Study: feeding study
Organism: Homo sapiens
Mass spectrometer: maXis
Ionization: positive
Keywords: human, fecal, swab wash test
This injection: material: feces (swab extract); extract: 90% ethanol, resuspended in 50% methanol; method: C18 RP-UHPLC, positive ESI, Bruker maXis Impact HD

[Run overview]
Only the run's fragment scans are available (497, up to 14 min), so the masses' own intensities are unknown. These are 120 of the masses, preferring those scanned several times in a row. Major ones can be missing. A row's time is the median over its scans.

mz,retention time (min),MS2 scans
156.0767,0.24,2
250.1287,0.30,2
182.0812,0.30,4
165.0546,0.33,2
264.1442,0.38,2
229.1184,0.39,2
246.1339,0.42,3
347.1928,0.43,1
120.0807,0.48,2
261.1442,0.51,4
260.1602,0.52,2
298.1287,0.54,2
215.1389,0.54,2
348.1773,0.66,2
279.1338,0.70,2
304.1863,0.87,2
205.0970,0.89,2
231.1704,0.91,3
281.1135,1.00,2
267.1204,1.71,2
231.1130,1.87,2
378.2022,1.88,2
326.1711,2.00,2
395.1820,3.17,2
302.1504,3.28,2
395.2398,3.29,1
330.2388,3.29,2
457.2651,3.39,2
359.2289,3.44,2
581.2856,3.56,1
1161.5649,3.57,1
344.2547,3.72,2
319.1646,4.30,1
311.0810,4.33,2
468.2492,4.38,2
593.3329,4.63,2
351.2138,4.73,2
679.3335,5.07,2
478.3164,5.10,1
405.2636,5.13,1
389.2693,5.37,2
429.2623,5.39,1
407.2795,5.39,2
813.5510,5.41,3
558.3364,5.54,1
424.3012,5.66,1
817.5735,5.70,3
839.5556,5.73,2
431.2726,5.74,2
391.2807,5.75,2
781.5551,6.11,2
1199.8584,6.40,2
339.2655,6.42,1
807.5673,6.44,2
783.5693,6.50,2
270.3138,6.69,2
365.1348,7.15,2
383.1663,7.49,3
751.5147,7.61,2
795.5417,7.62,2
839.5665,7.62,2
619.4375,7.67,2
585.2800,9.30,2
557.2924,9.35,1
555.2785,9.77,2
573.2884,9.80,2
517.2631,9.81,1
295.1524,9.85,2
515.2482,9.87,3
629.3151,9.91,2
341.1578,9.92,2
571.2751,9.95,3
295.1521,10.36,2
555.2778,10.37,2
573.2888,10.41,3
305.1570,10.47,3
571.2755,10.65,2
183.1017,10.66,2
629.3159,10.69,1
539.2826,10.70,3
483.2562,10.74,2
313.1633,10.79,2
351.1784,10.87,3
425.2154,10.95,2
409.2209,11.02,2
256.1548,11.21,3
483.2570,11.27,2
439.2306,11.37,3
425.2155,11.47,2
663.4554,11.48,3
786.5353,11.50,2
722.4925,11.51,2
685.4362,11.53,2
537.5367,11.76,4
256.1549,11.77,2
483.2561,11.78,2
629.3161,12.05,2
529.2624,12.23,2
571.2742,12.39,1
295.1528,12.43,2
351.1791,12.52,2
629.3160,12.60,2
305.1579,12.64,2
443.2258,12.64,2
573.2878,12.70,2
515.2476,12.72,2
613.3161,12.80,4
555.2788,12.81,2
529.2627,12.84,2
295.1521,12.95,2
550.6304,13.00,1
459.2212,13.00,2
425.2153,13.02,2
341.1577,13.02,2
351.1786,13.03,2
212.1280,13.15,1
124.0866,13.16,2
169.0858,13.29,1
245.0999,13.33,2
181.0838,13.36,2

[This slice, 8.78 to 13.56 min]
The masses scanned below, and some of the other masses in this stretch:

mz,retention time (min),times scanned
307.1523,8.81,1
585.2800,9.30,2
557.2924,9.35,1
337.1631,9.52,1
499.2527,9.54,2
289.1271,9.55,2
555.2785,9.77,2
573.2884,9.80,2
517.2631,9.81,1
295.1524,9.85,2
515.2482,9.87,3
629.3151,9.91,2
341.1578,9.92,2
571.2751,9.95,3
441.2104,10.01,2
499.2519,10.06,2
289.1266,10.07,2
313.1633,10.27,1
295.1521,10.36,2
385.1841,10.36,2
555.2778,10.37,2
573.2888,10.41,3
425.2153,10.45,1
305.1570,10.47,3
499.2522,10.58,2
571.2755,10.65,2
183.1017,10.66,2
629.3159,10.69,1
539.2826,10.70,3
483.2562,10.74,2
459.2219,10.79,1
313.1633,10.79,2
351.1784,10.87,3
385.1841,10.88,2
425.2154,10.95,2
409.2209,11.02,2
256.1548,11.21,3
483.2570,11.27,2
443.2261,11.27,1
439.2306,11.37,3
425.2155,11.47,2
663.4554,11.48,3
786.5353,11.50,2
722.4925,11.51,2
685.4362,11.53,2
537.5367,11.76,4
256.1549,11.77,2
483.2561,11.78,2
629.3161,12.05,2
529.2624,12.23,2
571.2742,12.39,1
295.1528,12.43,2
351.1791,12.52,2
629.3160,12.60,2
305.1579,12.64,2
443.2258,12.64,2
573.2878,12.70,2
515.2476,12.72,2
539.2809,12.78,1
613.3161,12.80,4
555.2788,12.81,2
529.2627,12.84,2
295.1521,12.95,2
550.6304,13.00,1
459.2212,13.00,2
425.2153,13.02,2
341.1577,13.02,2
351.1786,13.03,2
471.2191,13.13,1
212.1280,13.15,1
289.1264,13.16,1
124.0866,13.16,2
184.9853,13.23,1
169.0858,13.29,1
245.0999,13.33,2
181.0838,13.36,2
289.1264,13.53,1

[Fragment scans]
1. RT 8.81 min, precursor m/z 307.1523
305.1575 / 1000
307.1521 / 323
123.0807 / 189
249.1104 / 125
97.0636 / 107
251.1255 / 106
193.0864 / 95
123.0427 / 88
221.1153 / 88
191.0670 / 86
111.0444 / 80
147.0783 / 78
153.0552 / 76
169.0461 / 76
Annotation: Ion formula probably C15H24NaO5+. The call may need more than this one scan. Much of the strong signal is not assigned to this ion.

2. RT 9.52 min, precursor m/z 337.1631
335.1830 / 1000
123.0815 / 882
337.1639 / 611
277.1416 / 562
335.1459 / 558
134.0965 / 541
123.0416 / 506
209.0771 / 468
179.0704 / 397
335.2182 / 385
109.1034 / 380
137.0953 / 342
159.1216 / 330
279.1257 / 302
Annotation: Precursor loses C2H4O2 to 277.1416. Small ions: 134.0965 C9H12N+.

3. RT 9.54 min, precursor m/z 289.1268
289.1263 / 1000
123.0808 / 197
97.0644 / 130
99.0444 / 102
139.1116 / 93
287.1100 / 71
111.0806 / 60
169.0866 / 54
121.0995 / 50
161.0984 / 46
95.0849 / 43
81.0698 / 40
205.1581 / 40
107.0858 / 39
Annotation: Tentatively 8-Methoxymethyl-3-isobutyl-1-methylxanthine, COCc1nc2c(=O)n(C)c(=O)n(CC(C)C)c2[nH]1 (C12H18N4O3, [M+Na]+).

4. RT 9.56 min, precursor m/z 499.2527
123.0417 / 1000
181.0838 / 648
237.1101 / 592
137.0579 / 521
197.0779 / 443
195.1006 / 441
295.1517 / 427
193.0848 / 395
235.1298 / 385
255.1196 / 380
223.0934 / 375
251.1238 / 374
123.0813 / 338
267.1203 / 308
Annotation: Unassigned.

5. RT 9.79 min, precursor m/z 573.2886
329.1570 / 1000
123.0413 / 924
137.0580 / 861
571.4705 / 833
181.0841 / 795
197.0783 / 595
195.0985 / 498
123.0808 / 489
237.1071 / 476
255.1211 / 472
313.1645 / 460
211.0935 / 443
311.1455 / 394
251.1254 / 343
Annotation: No confident match or formula.

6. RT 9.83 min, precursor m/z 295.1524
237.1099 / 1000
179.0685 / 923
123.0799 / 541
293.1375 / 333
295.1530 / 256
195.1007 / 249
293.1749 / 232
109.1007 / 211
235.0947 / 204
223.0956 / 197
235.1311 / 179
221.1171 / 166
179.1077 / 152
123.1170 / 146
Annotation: Precursor loses C2H4O2 to 235.1311. Ion formula probably C14H24NaO5+. A better scan would help confirm this.

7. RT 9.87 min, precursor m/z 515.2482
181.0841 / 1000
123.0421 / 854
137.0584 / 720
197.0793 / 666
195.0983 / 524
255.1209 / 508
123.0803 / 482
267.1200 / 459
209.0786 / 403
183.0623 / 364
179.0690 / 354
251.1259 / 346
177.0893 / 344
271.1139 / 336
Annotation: Ion formula probably C21H35N6O9+. The call may need more than this one scan.

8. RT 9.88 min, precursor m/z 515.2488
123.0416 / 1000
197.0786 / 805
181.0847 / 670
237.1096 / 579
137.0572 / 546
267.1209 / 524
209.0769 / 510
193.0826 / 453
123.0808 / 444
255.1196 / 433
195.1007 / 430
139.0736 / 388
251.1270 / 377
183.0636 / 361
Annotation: Not annotated.

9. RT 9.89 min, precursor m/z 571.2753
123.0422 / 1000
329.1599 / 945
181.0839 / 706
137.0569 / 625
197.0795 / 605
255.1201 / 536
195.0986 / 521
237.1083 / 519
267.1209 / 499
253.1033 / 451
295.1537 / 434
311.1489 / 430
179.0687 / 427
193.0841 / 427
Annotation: No confident match or formula.

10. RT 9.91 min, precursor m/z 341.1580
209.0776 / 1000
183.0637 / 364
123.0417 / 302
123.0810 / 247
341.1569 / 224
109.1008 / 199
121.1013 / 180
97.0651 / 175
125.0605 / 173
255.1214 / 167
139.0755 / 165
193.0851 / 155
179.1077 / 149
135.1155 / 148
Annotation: Ion C15H26NaO7+, likely [M+Na]+ of C15H26O7; structure open. A better scan would help confirm this.

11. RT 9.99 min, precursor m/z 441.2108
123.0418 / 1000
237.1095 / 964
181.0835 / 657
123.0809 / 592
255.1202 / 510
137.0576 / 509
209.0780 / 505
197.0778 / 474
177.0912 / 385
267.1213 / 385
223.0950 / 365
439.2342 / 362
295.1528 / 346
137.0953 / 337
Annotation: Precursor loses C6H10O4 to 295.1528. Ion C20H34NaO9+, likely [M+Na]+ of C20H34O9; structure open. A better scan would help confirm this.

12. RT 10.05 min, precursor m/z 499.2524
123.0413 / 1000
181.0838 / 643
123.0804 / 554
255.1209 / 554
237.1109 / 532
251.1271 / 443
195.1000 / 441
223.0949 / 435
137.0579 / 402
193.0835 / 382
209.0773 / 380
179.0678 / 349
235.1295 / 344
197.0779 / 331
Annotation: Ion formula probably C23H40NaO10+.

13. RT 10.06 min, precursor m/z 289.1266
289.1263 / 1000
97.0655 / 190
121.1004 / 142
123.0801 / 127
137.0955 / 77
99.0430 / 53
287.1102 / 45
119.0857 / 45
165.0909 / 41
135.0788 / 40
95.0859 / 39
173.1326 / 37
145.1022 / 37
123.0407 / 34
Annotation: Small ions: 173.1326 C13H17+, 121.1004 C9H13+, 119.0857 C9H11+, 95.0859 C7H11+.

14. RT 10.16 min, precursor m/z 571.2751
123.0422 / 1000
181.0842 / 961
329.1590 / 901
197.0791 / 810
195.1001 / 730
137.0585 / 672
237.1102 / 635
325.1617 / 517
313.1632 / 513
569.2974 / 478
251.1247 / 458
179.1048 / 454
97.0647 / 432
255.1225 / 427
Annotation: Small ions: 97.0647 C6H9O+.

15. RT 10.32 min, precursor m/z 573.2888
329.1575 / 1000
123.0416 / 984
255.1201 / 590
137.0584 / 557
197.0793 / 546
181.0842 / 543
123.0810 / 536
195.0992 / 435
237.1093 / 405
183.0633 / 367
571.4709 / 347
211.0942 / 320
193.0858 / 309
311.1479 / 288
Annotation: No confident match or formula.

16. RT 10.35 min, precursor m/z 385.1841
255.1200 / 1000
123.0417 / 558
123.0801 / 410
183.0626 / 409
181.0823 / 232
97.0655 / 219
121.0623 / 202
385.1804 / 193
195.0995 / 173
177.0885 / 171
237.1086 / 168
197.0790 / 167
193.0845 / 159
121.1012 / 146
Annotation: Small ions: 121.1012 C9H13+.

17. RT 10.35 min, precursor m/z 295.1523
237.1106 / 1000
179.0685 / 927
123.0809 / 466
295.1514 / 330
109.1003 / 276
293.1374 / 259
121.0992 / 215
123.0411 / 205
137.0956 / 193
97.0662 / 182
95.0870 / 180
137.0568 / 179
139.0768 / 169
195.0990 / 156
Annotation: Ion formula probably C16H23O5+. The call may need more than this one scan.

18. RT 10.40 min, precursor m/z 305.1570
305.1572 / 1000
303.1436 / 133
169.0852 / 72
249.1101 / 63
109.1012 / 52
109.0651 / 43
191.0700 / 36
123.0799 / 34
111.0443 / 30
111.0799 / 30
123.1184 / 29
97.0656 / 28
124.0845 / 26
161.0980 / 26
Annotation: Small ions: 111.0443 C6H7O2+, 109.1012 C8H13+, 109.0651 C7H9O+.

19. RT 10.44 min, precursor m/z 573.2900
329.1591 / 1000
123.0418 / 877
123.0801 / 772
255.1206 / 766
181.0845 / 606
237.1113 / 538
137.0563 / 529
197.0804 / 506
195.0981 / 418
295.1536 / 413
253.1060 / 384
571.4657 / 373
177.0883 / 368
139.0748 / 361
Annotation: Unassigned.

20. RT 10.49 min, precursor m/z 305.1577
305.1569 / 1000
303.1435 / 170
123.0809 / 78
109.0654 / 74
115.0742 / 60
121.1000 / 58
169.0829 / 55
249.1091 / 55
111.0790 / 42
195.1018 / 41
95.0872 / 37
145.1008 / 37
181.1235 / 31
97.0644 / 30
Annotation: Small ions: 145.1008 C11H13+, 109.0654 C7H9O+.

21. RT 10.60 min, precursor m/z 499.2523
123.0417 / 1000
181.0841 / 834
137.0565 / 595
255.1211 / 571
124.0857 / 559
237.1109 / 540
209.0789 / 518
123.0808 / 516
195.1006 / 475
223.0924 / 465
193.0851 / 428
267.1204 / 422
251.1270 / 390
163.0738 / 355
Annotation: No confident match or formula.

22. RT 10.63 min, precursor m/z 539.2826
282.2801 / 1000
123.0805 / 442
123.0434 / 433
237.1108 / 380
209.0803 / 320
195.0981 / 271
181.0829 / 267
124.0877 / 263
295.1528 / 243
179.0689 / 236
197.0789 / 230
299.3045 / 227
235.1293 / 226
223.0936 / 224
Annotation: Not annotated.

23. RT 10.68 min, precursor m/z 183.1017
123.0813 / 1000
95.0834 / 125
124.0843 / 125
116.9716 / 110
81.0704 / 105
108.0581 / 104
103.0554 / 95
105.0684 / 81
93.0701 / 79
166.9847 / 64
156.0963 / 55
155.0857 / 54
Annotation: Ion C10H15O3+, likely [M+H]+ of C10H14O3; structure open. A better scan would help confirm this.

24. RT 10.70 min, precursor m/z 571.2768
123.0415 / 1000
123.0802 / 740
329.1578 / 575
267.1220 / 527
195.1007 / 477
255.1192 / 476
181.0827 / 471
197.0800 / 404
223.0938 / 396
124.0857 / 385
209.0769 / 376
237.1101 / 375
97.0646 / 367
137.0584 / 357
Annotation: Small ions: 97.0646 C6H9O+.

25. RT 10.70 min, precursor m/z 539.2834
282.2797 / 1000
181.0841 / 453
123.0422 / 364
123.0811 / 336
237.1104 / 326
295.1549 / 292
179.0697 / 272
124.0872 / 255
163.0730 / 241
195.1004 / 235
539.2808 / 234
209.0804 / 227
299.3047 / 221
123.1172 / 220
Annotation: Small ions: 123.1172 C9H15+.

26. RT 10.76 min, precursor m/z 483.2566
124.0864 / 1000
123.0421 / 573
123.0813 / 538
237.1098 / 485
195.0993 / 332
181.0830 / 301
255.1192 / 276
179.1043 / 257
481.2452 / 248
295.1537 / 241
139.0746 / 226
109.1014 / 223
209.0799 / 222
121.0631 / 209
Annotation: Small ions: 124.0864 C6H10N3+, 109.1014 C8H13+.

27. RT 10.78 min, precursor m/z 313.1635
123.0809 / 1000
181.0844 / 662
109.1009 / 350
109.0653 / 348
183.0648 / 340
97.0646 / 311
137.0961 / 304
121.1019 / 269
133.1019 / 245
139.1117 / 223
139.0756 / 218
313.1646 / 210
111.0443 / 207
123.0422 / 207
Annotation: Ion formula probably C14H26NaO6+. This ion alone may not settle the call.

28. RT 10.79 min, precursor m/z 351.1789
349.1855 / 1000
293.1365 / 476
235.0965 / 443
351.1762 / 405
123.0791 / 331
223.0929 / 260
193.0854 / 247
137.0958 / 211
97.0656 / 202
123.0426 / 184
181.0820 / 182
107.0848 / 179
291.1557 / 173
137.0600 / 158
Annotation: Ion formula probably C17H28NaO6+. A better scan would help confirm this.

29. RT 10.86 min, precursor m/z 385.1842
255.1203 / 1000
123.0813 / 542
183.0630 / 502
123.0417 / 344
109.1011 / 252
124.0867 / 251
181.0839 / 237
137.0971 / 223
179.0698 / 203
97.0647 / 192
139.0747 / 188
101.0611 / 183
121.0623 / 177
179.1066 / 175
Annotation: Small ions: 109.1011 C8H13+, 97.0647 C6H9O+.

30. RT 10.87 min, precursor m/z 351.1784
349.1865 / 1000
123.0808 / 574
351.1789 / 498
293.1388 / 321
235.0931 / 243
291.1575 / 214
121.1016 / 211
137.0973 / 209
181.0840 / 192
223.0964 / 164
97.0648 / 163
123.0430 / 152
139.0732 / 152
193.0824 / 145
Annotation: Precursor loses C2H4O2 to 291.1575. Ion formula probably C17H28NaO6+. A better scan would help confirm this.

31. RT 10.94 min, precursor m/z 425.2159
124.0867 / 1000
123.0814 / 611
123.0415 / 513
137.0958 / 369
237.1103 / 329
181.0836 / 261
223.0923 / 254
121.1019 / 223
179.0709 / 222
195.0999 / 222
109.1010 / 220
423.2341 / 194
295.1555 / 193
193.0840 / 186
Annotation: Small ions: 137.0958 C9H13O+, 124.0867 C6H10N3+, 109.1010 C8H13+.

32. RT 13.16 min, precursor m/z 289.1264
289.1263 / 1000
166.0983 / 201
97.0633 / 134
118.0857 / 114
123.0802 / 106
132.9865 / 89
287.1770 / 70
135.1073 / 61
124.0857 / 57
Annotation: Tentatively 8-Methoxymethyl-3-isobutyl-1-methylxanthine, COCc1nc2c(=O)n(C)c(=O)n(CC(C)C)c2[nH]1 (C12H18N4O3, [M+Na]+).

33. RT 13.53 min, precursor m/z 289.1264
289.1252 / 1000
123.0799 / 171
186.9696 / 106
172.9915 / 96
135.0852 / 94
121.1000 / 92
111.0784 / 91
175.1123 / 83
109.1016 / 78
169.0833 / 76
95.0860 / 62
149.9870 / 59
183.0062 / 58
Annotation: Tentatively 8-Methoxymethyl-3-isobutyl-1-methylxanthine, COCc1nc2c(=O)n(C)c(=O)n(CC(C)C)c2[nH]1 (C12H18N4O3, [M+Na]+).

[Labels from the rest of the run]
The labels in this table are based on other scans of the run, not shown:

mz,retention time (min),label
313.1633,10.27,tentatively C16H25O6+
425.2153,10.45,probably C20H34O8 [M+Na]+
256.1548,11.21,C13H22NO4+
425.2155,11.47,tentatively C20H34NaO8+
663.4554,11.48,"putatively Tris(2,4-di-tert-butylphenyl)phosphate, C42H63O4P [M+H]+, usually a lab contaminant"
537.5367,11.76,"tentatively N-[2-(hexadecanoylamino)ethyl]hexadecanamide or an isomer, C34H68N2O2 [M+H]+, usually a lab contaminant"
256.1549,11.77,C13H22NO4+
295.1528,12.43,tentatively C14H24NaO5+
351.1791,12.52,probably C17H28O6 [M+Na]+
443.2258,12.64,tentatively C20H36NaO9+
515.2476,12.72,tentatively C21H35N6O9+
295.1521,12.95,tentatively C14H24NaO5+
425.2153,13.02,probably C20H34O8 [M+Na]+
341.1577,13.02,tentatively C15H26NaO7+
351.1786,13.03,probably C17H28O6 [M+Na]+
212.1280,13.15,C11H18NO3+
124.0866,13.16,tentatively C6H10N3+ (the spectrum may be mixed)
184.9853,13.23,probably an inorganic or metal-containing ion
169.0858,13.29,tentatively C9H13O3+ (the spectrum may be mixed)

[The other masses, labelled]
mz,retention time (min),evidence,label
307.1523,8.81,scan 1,tentatively C15H24NaO5+ (the spectrum may be mixed)
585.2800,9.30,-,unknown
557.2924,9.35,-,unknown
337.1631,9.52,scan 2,unknown
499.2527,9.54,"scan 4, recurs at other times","unknown (perhaps background, or a peak's tail)"
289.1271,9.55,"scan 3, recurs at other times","tentatively 8-Methoxymethyl-3-isobutyl-1-methylxanthine, C12H18N4O3 [M+Na]+ (perhaps background, or a peak's tail)"
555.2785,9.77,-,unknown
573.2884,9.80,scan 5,unknown
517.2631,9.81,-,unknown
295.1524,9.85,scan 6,tentatively C14H24NaO5+
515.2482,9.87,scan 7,tentatively C21H35N6O9+
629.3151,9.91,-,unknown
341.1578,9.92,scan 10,probably C15H26O7 [M+Na]+
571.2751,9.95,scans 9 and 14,unknown
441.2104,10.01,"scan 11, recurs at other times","probably C20H34O9 [M+Na]+ (perhaps background, or a peak's tail)"
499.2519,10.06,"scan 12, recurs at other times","tentatively C23H40NaO10+ (perhaps background, or a peak's tail)"
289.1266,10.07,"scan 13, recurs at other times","unknown (perhaps background, or a peak's tail)"
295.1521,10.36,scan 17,tentatively C16H23O5+
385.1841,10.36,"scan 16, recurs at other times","unknown (perhaps background, or a peak's tail)"
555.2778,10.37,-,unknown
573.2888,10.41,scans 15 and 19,unknown
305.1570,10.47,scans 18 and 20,unknown
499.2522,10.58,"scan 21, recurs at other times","unknown (perhaps background, or a peak's tail)"
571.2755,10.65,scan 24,unknown
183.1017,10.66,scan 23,probably C10H14O3 [M+H]+
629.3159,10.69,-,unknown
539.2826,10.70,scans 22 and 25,unknown
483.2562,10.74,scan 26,unknown
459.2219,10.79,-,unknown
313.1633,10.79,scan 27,tentatively C14H26NaO6+
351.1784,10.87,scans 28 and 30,tentatively C17H28NaO6+
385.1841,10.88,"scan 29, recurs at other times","unknown (perhaps background, or a peak's tail)"
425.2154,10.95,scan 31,unknown
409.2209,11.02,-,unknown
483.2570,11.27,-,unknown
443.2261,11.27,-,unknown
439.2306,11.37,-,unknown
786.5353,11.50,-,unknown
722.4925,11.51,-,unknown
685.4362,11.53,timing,"probably [M+Na]+ of the molecule that gives 663.4554 (putatively Tris(2,4-di-tert-butylphenyl)phosphate), usually a lab contaminant"
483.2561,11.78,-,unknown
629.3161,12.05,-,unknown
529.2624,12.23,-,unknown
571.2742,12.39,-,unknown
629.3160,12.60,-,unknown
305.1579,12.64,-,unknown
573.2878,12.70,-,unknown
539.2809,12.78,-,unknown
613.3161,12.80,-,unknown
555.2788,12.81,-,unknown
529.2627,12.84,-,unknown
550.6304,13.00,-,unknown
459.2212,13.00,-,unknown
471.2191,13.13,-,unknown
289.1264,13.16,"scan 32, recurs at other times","tentatively 8-Methoxymethyl-3-isobutyl-1-methylxanthine, C12H18N4O3 [M+Na]+ (perhaps background, or a peak's tail)"
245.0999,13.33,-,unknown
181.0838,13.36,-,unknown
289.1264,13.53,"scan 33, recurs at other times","tentatively 8-Methoxymethyl-3-isobutyl-1-methylxanthine, C12H18N4O3 [M+Na]+ (perhaps background, or a peak's tail)"

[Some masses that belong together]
- At 11.48 min, 2 masses probably come from one molecule, putatively Tris(2,4-di-tert-butylphenyl)phosphate (C42H63O4P), usually a lab contaminant: 663.4554 [M+H]+ and 685.4362 [M+Na]+.